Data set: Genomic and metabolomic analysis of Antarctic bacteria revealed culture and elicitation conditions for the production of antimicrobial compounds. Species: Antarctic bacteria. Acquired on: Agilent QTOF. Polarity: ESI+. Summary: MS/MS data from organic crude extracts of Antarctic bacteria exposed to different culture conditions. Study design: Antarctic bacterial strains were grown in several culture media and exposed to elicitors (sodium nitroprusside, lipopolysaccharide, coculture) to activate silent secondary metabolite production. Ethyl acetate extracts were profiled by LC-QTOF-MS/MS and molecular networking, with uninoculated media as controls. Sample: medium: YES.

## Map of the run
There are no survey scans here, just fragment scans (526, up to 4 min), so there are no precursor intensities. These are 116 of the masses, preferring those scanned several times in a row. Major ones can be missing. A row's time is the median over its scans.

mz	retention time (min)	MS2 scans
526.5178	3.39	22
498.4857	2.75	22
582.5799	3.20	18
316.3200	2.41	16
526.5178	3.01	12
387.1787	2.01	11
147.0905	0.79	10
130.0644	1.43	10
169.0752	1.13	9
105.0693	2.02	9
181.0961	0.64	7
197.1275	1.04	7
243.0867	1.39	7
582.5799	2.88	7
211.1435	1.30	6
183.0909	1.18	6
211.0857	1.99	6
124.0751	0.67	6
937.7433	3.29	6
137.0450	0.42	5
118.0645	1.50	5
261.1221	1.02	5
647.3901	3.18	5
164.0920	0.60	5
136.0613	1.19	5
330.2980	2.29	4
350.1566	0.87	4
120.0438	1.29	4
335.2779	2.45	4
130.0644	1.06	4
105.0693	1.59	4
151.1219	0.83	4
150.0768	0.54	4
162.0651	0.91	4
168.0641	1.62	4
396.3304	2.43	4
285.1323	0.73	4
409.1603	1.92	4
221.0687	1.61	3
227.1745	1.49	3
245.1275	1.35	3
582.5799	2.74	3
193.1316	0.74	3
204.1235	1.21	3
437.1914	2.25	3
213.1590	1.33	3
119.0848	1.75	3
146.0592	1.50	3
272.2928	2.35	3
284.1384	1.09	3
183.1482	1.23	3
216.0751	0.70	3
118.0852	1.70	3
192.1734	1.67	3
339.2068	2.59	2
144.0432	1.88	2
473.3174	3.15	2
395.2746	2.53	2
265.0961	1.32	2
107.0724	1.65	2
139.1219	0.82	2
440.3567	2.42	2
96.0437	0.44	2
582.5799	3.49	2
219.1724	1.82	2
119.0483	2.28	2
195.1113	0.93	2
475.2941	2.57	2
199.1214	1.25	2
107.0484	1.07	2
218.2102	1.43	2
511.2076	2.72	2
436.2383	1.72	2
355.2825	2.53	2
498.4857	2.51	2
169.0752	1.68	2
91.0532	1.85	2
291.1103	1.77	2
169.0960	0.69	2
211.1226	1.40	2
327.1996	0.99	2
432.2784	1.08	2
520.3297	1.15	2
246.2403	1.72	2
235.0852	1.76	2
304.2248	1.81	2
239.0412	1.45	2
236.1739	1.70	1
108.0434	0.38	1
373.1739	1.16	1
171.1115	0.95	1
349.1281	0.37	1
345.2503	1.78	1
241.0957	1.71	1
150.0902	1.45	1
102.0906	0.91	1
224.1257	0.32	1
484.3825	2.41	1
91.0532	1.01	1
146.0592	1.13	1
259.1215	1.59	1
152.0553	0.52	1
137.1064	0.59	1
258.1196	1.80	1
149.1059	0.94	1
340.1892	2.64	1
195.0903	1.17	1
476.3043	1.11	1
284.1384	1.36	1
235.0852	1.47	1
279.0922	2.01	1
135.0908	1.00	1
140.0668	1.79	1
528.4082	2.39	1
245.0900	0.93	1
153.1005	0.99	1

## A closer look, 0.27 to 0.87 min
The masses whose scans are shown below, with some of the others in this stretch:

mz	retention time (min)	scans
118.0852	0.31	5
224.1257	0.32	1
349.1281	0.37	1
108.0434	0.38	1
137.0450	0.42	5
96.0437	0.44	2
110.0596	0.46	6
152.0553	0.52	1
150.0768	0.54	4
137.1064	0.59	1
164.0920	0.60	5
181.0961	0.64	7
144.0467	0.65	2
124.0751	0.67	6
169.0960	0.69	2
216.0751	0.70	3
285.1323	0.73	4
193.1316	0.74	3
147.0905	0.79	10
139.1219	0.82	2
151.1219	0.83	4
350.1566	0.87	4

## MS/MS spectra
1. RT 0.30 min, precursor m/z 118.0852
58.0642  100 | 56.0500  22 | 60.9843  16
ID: The ion is C5H12NO2+. Estimated probability 0.99.
Assigned peaks:
58.0642 C3H8N+
56.0500 C3H6N+

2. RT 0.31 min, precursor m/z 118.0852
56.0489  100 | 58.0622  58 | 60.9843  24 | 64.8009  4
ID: The ion is C5H12NO2+. Estimated probability 1.00.
Assigned peaks:
56.0489 C3H6N+

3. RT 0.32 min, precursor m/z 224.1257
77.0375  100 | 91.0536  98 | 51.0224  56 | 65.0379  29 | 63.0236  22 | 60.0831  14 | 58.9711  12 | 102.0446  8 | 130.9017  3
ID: Best ion formula, uncertain: C12H18NO3+. This scan alone may not settle the call. Estimated probability 0.79.
Assigned peaks:
91.0536 C7H7+
77.0375 C6H5+
65.0379 C5H5+
63.0236 C5H3+
51.0224 C4H3+

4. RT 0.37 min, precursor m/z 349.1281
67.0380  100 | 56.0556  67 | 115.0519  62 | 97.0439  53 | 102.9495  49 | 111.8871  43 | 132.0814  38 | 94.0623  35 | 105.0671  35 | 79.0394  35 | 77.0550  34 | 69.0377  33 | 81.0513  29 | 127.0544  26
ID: Small ions: 127.0544 C10H7+. No formula scored well. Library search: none.

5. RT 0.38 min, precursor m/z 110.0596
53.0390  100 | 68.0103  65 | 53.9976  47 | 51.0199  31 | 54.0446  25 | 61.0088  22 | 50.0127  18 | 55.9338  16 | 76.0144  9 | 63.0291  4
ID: The ion is C6H8NO+. Some main peaks are unassigned, so the spectrum may be mixed.

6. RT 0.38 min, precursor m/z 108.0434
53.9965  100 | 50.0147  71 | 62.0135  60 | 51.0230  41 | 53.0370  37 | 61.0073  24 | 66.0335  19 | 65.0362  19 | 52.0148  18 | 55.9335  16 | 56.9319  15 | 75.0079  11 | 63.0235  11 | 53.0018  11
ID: C6H6NO+; most likely C6H5NO as [M+H]+. No structure assigned. Estimated probability 0.73.
Assigned peaks:
66.0335 C4H4N+
63.0235 C5H3+
53.9965 C2NO+
53.0370 C4H5+
53.0018 C3HO+
51.0230 C4H3+

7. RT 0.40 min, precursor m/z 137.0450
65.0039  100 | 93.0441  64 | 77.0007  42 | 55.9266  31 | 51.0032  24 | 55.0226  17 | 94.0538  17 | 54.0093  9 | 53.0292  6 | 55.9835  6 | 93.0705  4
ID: Best ion formula, uncertain: C5H5N4O+. This scan alone may not settle the call. Some main peaks are unassigned, so the spectrum may be mixed.

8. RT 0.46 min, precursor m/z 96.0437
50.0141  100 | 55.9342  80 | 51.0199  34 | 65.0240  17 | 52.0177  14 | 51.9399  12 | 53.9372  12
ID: Best ion formula, uncertain: C5H6NO+. Some main peaks are unassigned, so the spectrum may be mixed.

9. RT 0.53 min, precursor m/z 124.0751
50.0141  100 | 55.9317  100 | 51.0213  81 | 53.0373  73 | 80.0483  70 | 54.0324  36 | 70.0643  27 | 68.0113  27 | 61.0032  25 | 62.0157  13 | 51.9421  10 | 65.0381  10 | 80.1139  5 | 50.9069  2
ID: C7H10NO+; most likely C7H9NO as [M+H]+. No structure assigned. Estimated probability 0.93.
Assigned peaks:
80.0483 C5H6N+
70.0643 C4H8N+
68.0113 C3H2NO+
65.0381 C5H5+
54.0324 C3H4N+
53.0373 C4H5+
51.0213 C4H3+

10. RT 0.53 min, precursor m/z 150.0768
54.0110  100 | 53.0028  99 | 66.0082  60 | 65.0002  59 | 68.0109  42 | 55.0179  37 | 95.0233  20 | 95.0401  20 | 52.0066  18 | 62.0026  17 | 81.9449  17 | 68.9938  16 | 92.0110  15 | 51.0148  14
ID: C6H8N5+; most likely C6H7N5 as [M+H]+. No structure assigned. Some main peaks are unassigned, so the spectrum may be mixed.

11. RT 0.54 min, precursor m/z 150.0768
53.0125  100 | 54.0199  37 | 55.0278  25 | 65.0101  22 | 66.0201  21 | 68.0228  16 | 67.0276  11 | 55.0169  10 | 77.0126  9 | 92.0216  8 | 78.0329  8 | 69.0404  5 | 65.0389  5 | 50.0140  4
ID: C6H8N5+; most likely C6H7N5 as [M+H]+. No structure assigned. Estimated probability 0.95.
Assigned peaks:
77.0126 C4HN2+
67.0276 C3H3N2+
55.0278 C2H3N2+
53.0125 C2HN2+

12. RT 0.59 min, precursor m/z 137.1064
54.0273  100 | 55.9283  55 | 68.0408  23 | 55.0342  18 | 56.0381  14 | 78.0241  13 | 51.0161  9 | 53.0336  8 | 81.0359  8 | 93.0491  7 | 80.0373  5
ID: The ion is C8H13N2+. This scan alone may not settle the call. Some main peaks are unassigned, so the spectrum may be mixed.

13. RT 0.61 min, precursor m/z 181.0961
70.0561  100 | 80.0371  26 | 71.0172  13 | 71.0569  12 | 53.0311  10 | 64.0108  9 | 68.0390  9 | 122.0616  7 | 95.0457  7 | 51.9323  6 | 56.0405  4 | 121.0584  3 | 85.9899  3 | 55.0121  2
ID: The ion is C9H13N2O2+. This scan alone may not settle the call. Some main peaks are unassigned, so the spectrum may be mixed.

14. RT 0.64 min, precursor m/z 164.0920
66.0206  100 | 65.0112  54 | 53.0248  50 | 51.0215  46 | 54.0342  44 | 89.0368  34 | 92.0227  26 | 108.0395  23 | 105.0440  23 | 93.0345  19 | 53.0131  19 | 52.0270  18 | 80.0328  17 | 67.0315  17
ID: Tentatively 6-dimethylaminopurine, CN(C)c1ncnc2nc[nH]c12 (C7H9N5, [M+H]+). Estimated probability 0.57.
Assigned peaks:
105.0440 C6H5N2+
92.0227 C4H2N3+
54.0342 C3H4N+
53.0131 C2HN2+
51.0215 C4H3+
Structure candidates for C7H9N5 [M+H]+, most likely first:
6-dimethylaminopurine, CN(C)c1ncnc2nc[nH]c12, p=0.57
other, p=0.43

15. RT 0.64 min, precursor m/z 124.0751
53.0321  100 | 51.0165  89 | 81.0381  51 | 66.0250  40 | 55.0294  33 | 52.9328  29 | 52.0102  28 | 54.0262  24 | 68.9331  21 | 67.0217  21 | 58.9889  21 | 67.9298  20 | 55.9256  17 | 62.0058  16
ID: Best ion formula, uncertain: C7H10NO+. This scan alone may not settle the call. Some main peaks are unassigned, so the spectrum may be mixed.

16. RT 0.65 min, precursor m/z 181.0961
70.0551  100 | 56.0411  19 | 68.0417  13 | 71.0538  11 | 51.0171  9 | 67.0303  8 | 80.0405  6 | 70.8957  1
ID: The ion is C9H13N2O2+. This scan alone may not settle the call. Some main peaks are unassigned, so the spectrum may be mixed.

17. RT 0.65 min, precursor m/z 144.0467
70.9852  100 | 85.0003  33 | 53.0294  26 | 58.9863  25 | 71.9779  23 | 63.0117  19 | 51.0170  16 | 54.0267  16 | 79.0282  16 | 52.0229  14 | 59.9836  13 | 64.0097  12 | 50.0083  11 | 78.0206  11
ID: Best ion formula, uncertain: C6H10NOS+. This scan alone may not settle the call. Some main peaks are unassigned, so the spectrum may be mixed.

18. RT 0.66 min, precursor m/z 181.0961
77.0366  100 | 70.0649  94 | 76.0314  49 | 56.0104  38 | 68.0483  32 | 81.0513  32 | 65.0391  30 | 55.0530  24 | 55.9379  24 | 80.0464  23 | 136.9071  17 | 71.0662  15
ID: The ion is C9H13N2O2+. Some main peaks are unassigned, so the spectrum may be mixed.

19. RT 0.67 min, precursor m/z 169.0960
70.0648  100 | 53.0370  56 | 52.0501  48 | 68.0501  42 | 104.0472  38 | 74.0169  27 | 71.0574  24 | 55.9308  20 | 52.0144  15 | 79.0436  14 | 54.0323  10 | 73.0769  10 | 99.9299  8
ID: C8H13N2O2+; most likely C8H12N2O2 as [M+H]+. No structure assigned. Estimated probability 0.73.
Assigned peaks:
73.0769 C3H9N2+
70.0648 C4H8N+
68.0501 C4H6N+
54.0323 C3H4N+
53.0370 C4H5+

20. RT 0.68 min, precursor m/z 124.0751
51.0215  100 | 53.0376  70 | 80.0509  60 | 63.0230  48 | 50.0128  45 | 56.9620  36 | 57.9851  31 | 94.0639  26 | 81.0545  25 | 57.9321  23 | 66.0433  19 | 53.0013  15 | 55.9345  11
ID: C7H10NO+; most likely C7H9NO as [M+H]+. No structure assigned. Estimated probability 0.95.
Assigned peaks:
94.0639 C6H8N+
63.0230 C5H3+
53.0376 C4H5+
53.0013 C3HO+
51.0215 C4H3+
Structure candidates for C7H9NO [M+H]+, most likely first:
2-Amino-4-methylphenol, Cc1ccc(O)c(N)c1, p=0.06
4-amino-2-methylphenol, Cc1cc(N)ccc1O, p=0.06
other, p=0.88

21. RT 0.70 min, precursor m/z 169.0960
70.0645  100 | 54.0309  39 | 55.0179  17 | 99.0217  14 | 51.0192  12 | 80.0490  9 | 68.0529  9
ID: C8H13N2O2+; most likely C8H12N2O2 as [M+H]+. No structure assigned. Estimated probability 0.94.
Assigned peaks:
80.0490 C5H6N+
70.0645 C4H8N+
55.0179 C3H3O+

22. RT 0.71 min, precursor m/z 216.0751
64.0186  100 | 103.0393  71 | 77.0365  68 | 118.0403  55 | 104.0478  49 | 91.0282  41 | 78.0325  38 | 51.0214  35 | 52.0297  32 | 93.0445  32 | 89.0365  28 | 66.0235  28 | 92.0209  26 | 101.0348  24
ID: Best ion formula, uncertain: C11H10N3O2+. This scan alone may not settle the call.

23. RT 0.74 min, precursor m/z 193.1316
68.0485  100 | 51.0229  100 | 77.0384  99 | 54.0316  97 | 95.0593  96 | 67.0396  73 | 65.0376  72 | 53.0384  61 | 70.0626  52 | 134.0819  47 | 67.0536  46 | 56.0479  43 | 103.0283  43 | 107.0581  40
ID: C11H17N2O+; most likely C11H16N2O as [M+H]+. No structure assigned. This scan alone may not settle the call. Estimated probability 0.76.
Assigned peaks:
95.0593 C5H7N2+
77.0384 C6H5+
68.0485 C4H6N+
67.0536 C5H7+
65.0376 C5H5+
56.0479 C3H6N+
53.0384 C4H5+
51.0229 C4H3+

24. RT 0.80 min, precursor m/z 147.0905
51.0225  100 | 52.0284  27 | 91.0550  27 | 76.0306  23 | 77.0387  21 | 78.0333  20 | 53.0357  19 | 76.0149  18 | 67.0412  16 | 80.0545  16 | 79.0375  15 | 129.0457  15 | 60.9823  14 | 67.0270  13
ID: C9H11N2+; most likely C9H10N2 as [M+H]+. No structure assigned. Estimated probability 0.98.
Assigned peaks:
91.0550 C7H7+
78.0333 C5H4N+
77.0387 C6H5+
51.0225 C4H3+
Structure candidates for C9H10N2 [M+H]+, most likely first:
Myosmine, c1cncc(C2=NCCC2)c1, p=0.10
N-[(E)-benzylideneamino]ethanimine, CC=NN=Cc1ccccc1, p=0.03
other, p=0.87

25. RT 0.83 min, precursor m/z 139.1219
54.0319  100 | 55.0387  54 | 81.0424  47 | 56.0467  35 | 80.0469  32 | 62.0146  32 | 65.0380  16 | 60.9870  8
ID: The ion is C8H15N2+. This scan alone may not settle the call. Some main peaks are unassigned, so the spectrum may be mixed.

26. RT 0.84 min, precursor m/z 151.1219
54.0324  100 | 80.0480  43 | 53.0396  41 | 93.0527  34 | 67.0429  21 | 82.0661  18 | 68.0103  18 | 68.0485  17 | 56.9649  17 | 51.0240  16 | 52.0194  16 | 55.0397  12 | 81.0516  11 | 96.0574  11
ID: C9H15N2+; most likely C9H14N2 as [M+H]+. No structure assigned. Estimated probability 0.81.
Assigned peaks:
82.0661 C5H8N+
80.0480 C5H6N+
68.0485 C4H6N+
54.0324 C3H4N+
53.0396 C4H5+
52.0194 C3H2N+
51.0240 C4H3+
Structure candidates for C9H14N2 [M+H]+, most likely first:
N#CCCCCN1C=CCC1 (in silico), p=0.07
1-N,2-N-bis(prop-2-enyl)cycloprop-2-ene-1,2-diamine, C=CCNC1=CC1NCC=C, p=0.07
1-N',1-N'-bis(prop-2-enyl)prop-2-yne-1,1-diamine, C#CC(N)N(CC=C)CC=C, p=0.04
other, p=0.82

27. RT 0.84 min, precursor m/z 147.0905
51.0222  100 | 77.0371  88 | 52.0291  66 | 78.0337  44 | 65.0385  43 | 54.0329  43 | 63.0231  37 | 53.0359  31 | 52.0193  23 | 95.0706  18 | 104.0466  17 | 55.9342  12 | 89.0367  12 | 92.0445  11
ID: Tentatively Dimethylbenzimidazole, Cc1cc2nc[nH]c2cc1C (C9H10N2, [M+H]+). Estimated probability 0.50.
Assigned peaks:
89.0367 C7H5+
78.0337 C5H4N+
77.0371 C6H5+
65.0385 C5H5+
63.0231 C5H3+
54.0329 C3H4N+
52.0193 C3H2N+
51.0222 C4H3+
Structure candidates for C9H10N2 [M+H]+, most likely first:
Dimethylbenzimidazole, Cc1cc2nc[nH]c2cc1C, p=0.50
1,3-Dimethylpyrrolo[1,2-a]pyrazine, Cc1cn2cccc2c(C)n1, p=0.06
3,4-Dimethylpyrrolo[1,2-a]pyrazine, Cc1ncc2cccn2c1C, p=0.05
other, p=0.39

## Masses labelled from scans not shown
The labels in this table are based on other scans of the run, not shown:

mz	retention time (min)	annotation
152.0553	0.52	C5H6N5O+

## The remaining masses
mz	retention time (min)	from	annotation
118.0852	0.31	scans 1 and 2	C5H12NO2+
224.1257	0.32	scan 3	tentatively C12H18NO3+
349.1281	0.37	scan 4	unknown
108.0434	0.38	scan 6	probably C6H5NO [M+H]+
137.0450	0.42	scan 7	tentatively C5H5N4O+ (the spectrum may be mixed)
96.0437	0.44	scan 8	tentatively C5H6NO+ (the spectrum may be mixed)
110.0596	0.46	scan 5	probably C6H8NO+ (the spectrum may be mixed)
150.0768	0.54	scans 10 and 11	probably C6H7N5 [M+H]+ (the spectrum may be mixed)
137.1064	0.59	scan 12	probably C8H13N2+ (the spectrum may be mixed)
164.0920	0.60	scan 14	tentatively 6-dimethylaminopurine, C7H9N5 [M+H]+
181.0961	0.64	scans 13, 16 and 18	probably C9H13N2O2+ (the spectrum may be mixed)
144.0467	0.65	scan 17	tentatively C6H10NOS+ (the spectrum may be mixed)
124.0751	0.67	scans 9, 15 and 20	probably C7H9NO [M+H]+
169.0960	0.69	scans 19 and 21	probably C8H12N2O2 [M+H]+
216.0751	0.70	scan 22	tentatively C11H10N3O2+
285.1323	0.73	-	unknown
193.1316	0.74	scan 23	probably C11H16N2O [M+H]+
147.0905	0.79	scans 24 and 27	tentatively Dimethylbenzimidazole, C9H10N2 [M+H]+
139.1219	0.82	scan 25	probably C8H15N2+ (the spectrum may be mixed)
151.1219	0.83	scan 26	probably C9H14N2 [M+H]+
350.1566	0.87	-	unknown